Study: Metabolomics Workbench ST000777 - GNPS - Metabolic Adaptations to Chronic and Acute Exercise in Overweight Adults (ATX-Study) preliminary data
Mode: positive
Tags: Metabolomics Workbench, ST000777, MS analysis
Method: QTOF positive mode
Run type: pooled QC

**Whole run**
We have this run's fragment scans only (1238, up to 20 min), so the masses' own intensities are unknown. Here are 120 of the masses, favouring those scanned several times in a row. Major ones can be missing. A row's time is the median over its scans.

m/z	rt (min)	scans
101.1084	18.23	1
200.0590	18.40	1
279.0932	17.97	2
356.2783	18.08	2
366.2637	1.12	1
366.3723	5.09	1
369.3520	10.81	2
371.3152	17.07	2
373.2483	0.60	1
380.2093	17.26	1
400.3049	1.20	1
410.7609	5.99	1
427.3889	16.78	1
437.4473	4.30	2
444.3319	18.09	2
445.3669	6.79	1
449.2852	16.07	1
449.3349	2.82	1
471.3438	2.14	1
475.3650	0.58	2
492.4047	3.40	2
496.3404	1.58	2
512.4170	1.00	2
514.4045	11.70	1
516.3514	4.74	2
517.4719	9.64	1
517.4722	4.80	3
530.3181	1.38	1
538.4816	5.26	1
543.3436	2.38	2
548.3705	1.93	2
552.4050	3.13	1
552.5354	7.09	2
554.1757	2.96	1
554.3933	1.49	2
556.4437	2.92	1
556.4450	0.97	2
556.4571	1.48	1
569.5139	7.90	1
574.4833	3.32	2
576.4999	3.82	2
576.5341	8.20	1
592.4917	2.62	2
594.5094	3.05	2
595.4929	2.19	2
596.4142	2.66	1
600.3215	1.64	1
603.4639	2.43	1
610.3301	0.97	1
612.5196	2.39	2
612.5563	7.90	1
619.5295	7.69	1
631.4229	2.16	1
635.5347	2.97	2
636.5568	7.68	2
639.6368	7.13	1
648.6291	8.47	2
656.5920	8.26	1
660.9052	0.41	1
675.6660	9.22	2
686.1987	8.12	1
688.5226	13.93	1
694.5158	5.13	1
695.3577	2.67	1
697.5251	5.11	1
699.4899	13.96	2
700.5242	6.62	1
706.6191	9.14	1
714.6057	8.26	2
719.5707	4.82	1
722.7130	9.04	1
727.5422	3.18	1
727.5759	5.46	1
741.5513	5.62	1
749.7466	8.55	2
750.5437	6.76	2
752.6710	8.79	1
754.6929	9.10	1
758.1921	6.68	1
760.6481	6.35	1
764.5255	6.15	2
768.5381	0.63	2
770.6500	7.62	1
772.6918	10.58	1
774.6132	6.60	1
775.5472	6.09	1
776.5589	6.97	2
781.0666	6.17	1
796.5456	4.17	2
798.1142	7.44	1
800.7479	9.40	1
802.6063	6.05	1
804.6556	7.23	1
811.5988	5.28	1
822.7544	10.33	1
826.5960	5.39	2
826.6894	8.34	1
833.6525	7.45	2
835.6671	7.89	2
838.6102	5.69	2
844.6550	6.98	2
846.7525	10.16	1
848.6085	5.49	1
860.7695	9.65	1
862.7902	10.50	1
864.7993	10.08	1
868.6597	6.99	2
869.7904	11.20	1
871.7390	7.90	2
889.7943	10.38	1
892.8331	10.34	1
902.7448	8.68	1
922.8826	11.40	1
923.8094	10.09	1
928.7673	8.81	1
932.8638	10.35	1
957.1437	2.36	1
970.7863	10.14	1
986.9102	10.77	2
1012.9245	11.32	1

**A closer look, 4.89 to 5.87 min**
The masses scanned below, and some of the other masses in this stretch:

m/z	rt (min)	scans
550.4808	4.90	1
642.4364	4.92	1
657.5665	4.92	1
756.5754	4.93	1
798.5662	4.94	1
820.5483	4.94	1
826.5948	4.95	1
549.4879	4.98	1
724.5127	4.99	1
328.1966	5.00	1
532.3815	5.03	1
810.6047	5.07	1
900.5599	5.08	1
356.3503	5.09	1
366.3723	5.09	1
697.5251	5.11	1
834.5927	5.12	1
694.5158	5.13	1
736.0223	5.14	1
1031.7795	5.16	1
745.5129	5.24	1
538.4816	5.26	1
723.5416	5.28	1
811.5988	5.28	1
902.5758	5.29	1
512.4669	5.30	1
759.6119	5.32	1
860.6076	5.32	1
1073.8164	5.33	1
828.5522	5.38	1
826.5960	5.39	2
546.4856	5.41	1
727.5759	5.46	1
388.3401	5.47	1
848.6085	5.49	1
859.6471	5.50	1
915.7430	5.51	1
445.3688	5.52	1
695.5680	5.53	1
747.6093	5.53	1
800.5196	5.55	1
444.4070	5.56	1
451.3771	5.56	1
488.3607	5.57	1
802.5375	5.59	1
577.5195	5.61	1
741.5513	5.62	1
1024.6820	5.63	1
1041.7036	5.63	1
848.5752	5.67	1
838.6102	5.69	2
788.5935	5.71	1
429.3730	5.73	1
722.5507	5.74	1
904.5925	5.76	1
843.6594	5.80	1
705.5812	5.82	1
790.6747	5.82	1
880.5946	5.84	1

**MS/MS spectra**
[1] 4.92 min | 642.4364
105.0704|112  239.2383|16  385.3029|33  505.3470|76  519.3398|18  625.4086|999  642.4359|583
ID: Ion formula probably C38H60NO7+.
Chance of each structure for C38H56O7 [M+NH4]+: CCCCCCCCCCCCCCCC(=O)OCC(O)C1OC(c2ccc(C)cc2)OC2COC(c3ccc(C)cc3)OC21 (in silico), p=10%; none of these, p=90%
Peaks: 105.0704: C8H9+; 625.4086: C38H57O7+ (loss of NH3); 642.4359: C38H60NO7+ (precursor)

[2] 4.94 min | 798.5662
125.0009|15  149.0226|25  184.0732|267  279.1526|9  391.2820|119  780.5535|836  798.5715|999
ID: Ion C44H81NO9P+, likely [M+H]+ of C44H80NO9P; structure open. Likely class: Glycerophospholipids.
Peaks: 184.0732: C5H15NO4P+; 780.5535: C44H79NO8P+ (loss of H2O); 798.5715: C44H81NO9P+ (precursor)

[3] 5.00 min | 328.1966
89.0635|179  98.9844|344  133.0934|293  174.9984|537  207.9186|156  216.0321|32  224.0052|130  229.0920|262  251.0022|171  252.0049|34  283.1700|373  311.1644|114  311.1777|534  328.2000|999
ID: Ion formula probably C13H30NO8+. The call may need more than this one scan. Much of the strong signal is not assigned to this ion.

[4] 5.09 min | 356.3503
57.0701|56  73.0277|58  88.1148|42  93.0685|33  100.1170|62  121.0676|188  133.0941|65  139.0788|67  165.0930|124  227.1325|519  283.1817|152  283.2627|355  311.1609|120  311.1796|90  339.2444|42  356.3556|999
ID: Fragments with one fitting formula: 73.0277 C3H5O2+, 57.0701 C4H9+.

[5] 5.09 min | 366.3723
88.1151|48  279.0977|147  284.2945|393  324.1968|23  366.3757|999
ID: Tentatively N-cyclohexyloctadecanamide, CCCCCCCCCCCCCCCCCC(=O)NC1CCCCC1 or a related isomer (C24H47NO, [M+H]+).
Peaks: 284.2945: C18H38NO+ (loss of C6H10); 366.3757: C24H48NO+ (precursor)

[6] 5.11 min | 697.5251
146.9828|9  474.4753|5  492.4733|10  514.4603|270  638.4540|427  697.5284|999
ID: Lipid SM 32:1;O2 (C37H75N2O6P, [M+Na]+); chains and positions are not fixed.
Peaks: 514.4603: C32H61NNaO2+; 638.4540: C34H66NNaO6P+ (loss of C3H9N); 697.5284: C37H75N2NaO6P+ (precursor)

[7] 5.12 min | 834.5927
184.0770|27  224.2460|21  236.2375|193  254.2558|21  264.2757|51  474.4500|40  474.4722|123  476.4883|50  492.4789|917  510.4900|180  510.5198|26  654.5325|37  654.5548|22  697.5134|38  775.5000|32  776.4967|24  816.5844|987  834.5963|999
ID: Tentatively the lipid Hex2Cer 32:1;O2 (C44H83NO13, [M+H]+).
Peaks: 236.2375: C16H30N+; 474.4722: C32H60NO+; 492.4789: C32H62NO2+; 510.4900: C32H64NO3+; 816.5844: C44H82NO12+ (loss of H2O); 834.5963: C44H84NO13+ (precursor)

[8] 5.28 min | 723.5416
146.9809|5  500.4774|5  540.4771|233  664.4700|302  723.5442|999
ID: Tentatively the lipid SM 34:2;O2 (C39H77N2O6P, [M+Na]+).
Peaks: 664.4700: C36H68NNaO6P+ (loss of C3H9N); 723.5442: C39H77N2NaO6P+ (precursor)

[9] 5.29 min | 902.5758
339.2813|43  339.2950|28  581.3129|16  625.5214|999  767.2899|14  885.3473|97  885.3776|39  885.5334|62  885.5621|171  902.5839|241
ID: Fragments are those of a phosphatidylinositol. Mass fits PI 38:5, C47H81O13P, as [M+NH4]+. Only the total of carbons and double bonds is known.

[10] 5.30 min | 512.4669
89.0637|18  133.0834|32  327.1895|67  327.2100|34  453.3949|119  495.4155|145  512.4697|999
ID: Ion formula probably C31H62NO4+.

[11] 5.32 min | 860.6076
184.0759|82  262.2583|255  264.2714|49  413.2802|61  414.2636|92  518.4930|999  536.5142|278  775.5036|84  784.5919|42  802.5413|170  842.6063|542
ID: Tentatively the lipid Hex2Cer 34:2;O2 (C46H85NO13, [M+H]+).
Peaks: 184.0759: C12H10NO+; 264.2714: C18H34N+; 518.4930: C34H64NO2+; 784.5919: C44H82NO10+ (loss of C2H4O3); 842.6063: C46H84NO12+ (loss of H2O)

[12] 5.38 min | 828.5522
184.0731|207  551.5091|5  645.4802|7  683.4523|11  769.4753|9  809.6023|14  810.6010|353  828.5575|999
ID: Ion formula probably C46H80NNaO8P+. The call may need more than this one scan.

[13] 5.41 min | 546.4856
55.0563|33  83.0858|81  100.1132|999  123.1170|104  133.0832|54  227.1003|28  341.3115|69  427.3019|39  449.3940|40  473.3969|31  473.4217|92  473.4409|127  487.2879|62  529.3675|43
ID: Fragments with one fitting formula: 123.1170 C9H15+, 100.1132 C6H14N+, 83.0858 C6H11+.

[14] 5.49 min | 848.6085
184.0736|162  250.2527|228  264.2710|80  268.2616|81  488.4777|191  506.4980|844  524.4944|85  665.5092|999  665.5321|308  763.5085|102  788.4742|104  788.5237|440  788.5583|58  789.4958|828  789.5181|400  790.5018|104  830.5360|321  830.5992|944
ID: Lipid Hex2Cer 33:1;O2 (C45H85NO13, [M+H]+); chains and positions are not fixed.
Peaks: 250.2527: C17H32N+; 264.2710: C18H34N+; 506.4980: C33H64NO2+; 763.5085: C39H73NO13+•; 788.5583: C42H78NO12+ (loss of C3H8O); 830.5992: C45H84NO12+ (loss of H2O)

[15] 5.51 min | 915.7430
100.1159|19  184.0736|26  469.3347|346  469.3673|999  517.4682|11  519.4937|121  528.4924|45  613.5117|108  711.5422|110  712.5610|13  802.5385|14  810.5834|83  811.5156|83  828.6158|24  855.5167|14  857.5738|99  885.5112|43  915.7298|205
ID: Ion C58H100NaO6+, likely [2M+Na]+ of C29H50O3; structure open. This ion alone may not settle the call.
Peaks: 469.3347: C30H45O4+

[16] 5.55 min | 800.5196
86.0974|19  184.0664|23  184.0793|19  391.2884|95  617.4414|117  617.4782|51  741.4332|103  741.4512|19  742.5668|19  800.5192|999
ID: Ion formula probably C44H76NNaO8P+.

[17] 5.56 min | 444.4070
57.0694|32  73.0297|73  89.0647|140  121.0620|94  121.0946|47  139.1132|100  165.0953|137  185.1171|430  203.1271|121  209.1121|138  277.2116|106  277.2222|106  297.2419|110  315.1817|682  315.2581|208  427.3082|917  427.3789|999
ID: Fragments with one fitting formula: 139.1132 C9H15O+, 73.0297 C3H5O2+.

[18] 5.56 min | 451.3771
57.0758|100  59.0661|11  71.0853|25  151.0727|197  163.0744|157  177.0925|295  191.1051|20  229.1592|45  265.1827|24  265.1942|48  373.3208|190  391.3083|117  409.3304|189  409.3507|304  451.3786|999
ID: Ion formula probably C28H51O4+. A better scan would help confirm this.

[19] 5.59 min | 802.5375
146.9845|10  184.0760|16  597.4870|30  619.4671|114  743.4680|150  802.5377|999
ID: Probably PC 36:5, C44H78NO8P, as [M+Na]+.
Peaks: 146.9845: C4H4O4P+; 184.0760: C12H10NO+; 743.4680: C41H69NaO8P+ (loss of C3H9N); 802.5377: C44H78NNaO8P+ (precursor)

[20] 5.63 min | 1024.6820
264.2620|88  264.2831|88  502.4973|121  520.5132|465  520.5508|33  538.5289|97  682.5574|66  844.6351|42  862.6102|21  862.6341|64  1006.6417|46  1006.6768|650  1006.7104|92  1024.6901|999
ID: Ion C52H98NO18+, likely [M+H]+ of C52H97NO18; structure open. Likely class: Sphingolipids.
Chance of each structure for C52H97NO18 [M+H]+: CCCCCCCCCCCCCC=CC(O)C(COC1OC(CO)C(OC2OC(CO)C(OC3OC(CO)C(O)C(O)C3O)C(O)C2O)C(O)C1O)NC(=O)CCCCCCCCCCCCCCC, p=27%; iGb3Cer d18:1/16:0, CCCCCCCCCCCCCC=CC(O)C(COC1OC(CO)C(OC2OC(CO)C(O)C(OC3OC(CO)C(O)C(O)C3O)C2O)C(O)C1O)NC(=O)CCCCCCCCCCCCCCC, p=7%; CCCCCCCCCCCCCC=CC(O)C(COC1OC(COC2OC(COC3OC(CO)C(O)C(O)C3O)C(O)C(O)C2O)C(O)C(O)C1O)NC(=O)CCCCCCCCCCCCCCC, p=4%; none of these, p=62%
Peaks: 502.4973: C34H64NO+; 862.6341: C46H88NO13+; 1006.6768: C52H96NO17+ (loss of H2O); 1024.6901: C52H98NO18+ (precursor)

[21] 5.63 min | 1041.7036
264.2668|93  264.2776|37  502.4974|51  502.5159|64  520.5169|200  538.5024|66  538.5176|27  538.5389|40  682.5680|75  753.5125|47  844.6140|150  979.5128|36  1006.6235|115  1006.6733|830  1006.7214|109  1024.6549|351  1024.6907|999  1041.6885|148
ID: Comes out with scan 20, and the two masses fit one molecule, C52H97NO18, as [M+H]+ there and [M+NH4]+ here. So this ion is probably C52H101N2O18+.

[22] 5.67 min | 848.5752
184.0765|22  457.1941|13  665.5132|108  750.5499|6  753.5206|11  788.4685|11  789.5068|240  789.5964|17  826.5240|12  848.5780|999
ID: Probably PC 38:4;O, C46H84NO9P, as [M+Na]+.
Peaks: 184.0765: C12H10NO+; 789.5068: C43H75NaO9P+ (loss of C3H9N); 848.5780: C46H84NNaO9P+ (precursor)

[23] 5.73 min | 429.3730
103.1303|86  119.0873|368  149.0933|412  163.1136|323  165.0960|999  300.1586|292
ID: Ion formula probably C29H49O2+.

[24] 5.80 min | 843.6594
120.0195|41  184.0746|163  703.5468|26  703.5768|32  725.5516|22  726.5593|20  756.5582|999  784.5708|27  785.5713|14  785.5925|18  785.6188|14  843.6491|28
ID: Ion C47H92N2O8P+, likely [M+NH4]+ of C47H88NO8P; structure open.
Peaks: 184.0746: C5H15NO4P+; 756.5582: C42H79NO8P+ (loss of C5H13N)

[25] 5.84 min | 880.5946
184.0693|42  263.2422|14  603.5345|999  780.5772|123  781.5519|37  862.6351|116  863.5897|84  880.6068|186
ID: Lipid: PI 36:2 (C45H83O13P, [M+NH4]+).
Peaks: 603.5345: C39H71O4+; 780.5772: C41H83NO10P+

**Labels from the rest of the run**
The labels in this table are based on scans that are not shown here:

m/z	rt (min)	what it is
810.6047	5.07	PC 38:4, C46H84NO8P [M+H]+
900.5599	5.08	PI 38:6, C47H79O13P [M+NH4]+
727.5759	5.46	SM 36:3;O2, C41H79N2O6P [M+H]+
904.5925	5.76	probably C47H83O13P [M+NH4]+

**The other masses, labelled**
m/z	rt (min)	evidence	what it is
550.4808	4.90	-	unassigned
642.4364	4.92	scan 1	tentatively C38H60NO7+
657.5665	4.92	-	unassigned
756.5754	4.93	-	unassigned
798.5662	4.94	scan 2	probably C44H80NO9P [M+H]+
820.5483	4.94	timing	probably [M+Na]+ of the molecule that gives 798.5662 (C44H80NO9P)
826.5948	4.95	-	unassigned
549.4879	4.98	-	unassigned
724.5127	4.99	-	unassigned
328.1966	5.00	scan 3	tentatively C13H30NO8+ (the spectrum may be mixed)
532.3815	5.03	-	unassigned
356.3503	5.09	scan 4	unassigned
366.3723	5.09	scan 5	tentatively N-cyclohexyloctadecanamide or an isomer, C24H47NO [M+H]+, usually a lab contaminant
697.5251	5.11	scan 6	SM 32:1;O2, C37H75N2O6P [M+Na]+
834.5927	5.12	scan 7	tentatively Hex2Cer 32:1;O2, C44H83NO13 [M+H]+
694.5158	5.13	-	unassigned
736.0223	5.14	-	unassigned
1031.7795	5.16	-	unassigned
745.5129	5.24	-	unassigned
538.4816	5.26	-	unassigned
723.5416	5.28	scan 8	tentatively SM 34:2;O2, C39H77N2O6P [M+Na]+
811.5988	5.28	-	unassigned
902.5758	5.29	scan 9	PI 38:5, C47H81O13P [M+NH4]+
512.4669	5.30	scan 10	tentatively C31H62NO4+
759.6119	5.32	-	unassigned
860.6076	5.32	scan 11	tentatively Hex2Cer 34:2;O2, C46H85NO13 [M+H]+
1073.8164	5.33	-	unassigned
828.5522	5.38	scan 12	tentatively C46H80NNaO8P+
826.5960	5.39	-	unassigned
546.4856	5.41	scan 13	unassigned
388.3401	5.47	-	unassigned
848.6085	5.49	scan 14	Hex2Cer 33:1;O2, C45H85NO13 [M+H]+
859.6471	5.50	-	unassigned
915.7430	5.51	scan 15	probably C29H50O3 [2M+Na]+
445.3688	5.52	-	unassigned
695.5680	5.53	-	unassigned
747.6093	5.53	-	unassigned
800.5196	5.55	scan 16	tentatively C44H76NNaO8P+
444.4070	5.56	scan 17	unassigned
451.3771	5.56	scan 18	tentatively C28H51O4+
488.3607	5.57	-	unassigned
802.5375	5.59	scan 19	likely PC 36:5, C44H78NO8P [M+Na]+
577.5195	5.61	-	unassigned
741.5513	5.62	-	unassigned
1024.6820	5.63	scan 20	probably C52H97NO18 [M+H]+
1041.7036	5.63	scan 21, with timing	probably [M+NH4]+ of the molecule that gives 1024.6820 (C52H97NO18)
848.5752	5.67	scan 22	likely PC 38:4;O, C46H84NO9P [M+Na]+
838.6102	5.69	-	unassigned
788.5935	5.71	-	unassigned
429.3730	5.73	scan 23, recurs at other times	tentatively C29H49O2+ (perhaps background, or a peak's tail)
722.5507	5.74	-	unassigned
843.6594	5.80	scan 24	probably C47H88NO8P [M+NH4]+
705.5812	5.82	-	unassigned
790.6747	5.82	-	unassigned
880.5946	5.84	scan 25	PI 36:2, C45H83O13P [M+NH4]+

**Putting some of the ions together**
- At 4.94 min, 2 masses probably come from one molecule, C44H80NO9P: 798.5662 [M+H]+ and 820.5483 [M+Na]+.
- At 5.63 min, 2 masses probably come from one molecule, C52H97NO18: 1024.6820 [M+H]+ and 1041.7036 [M+NH4]+.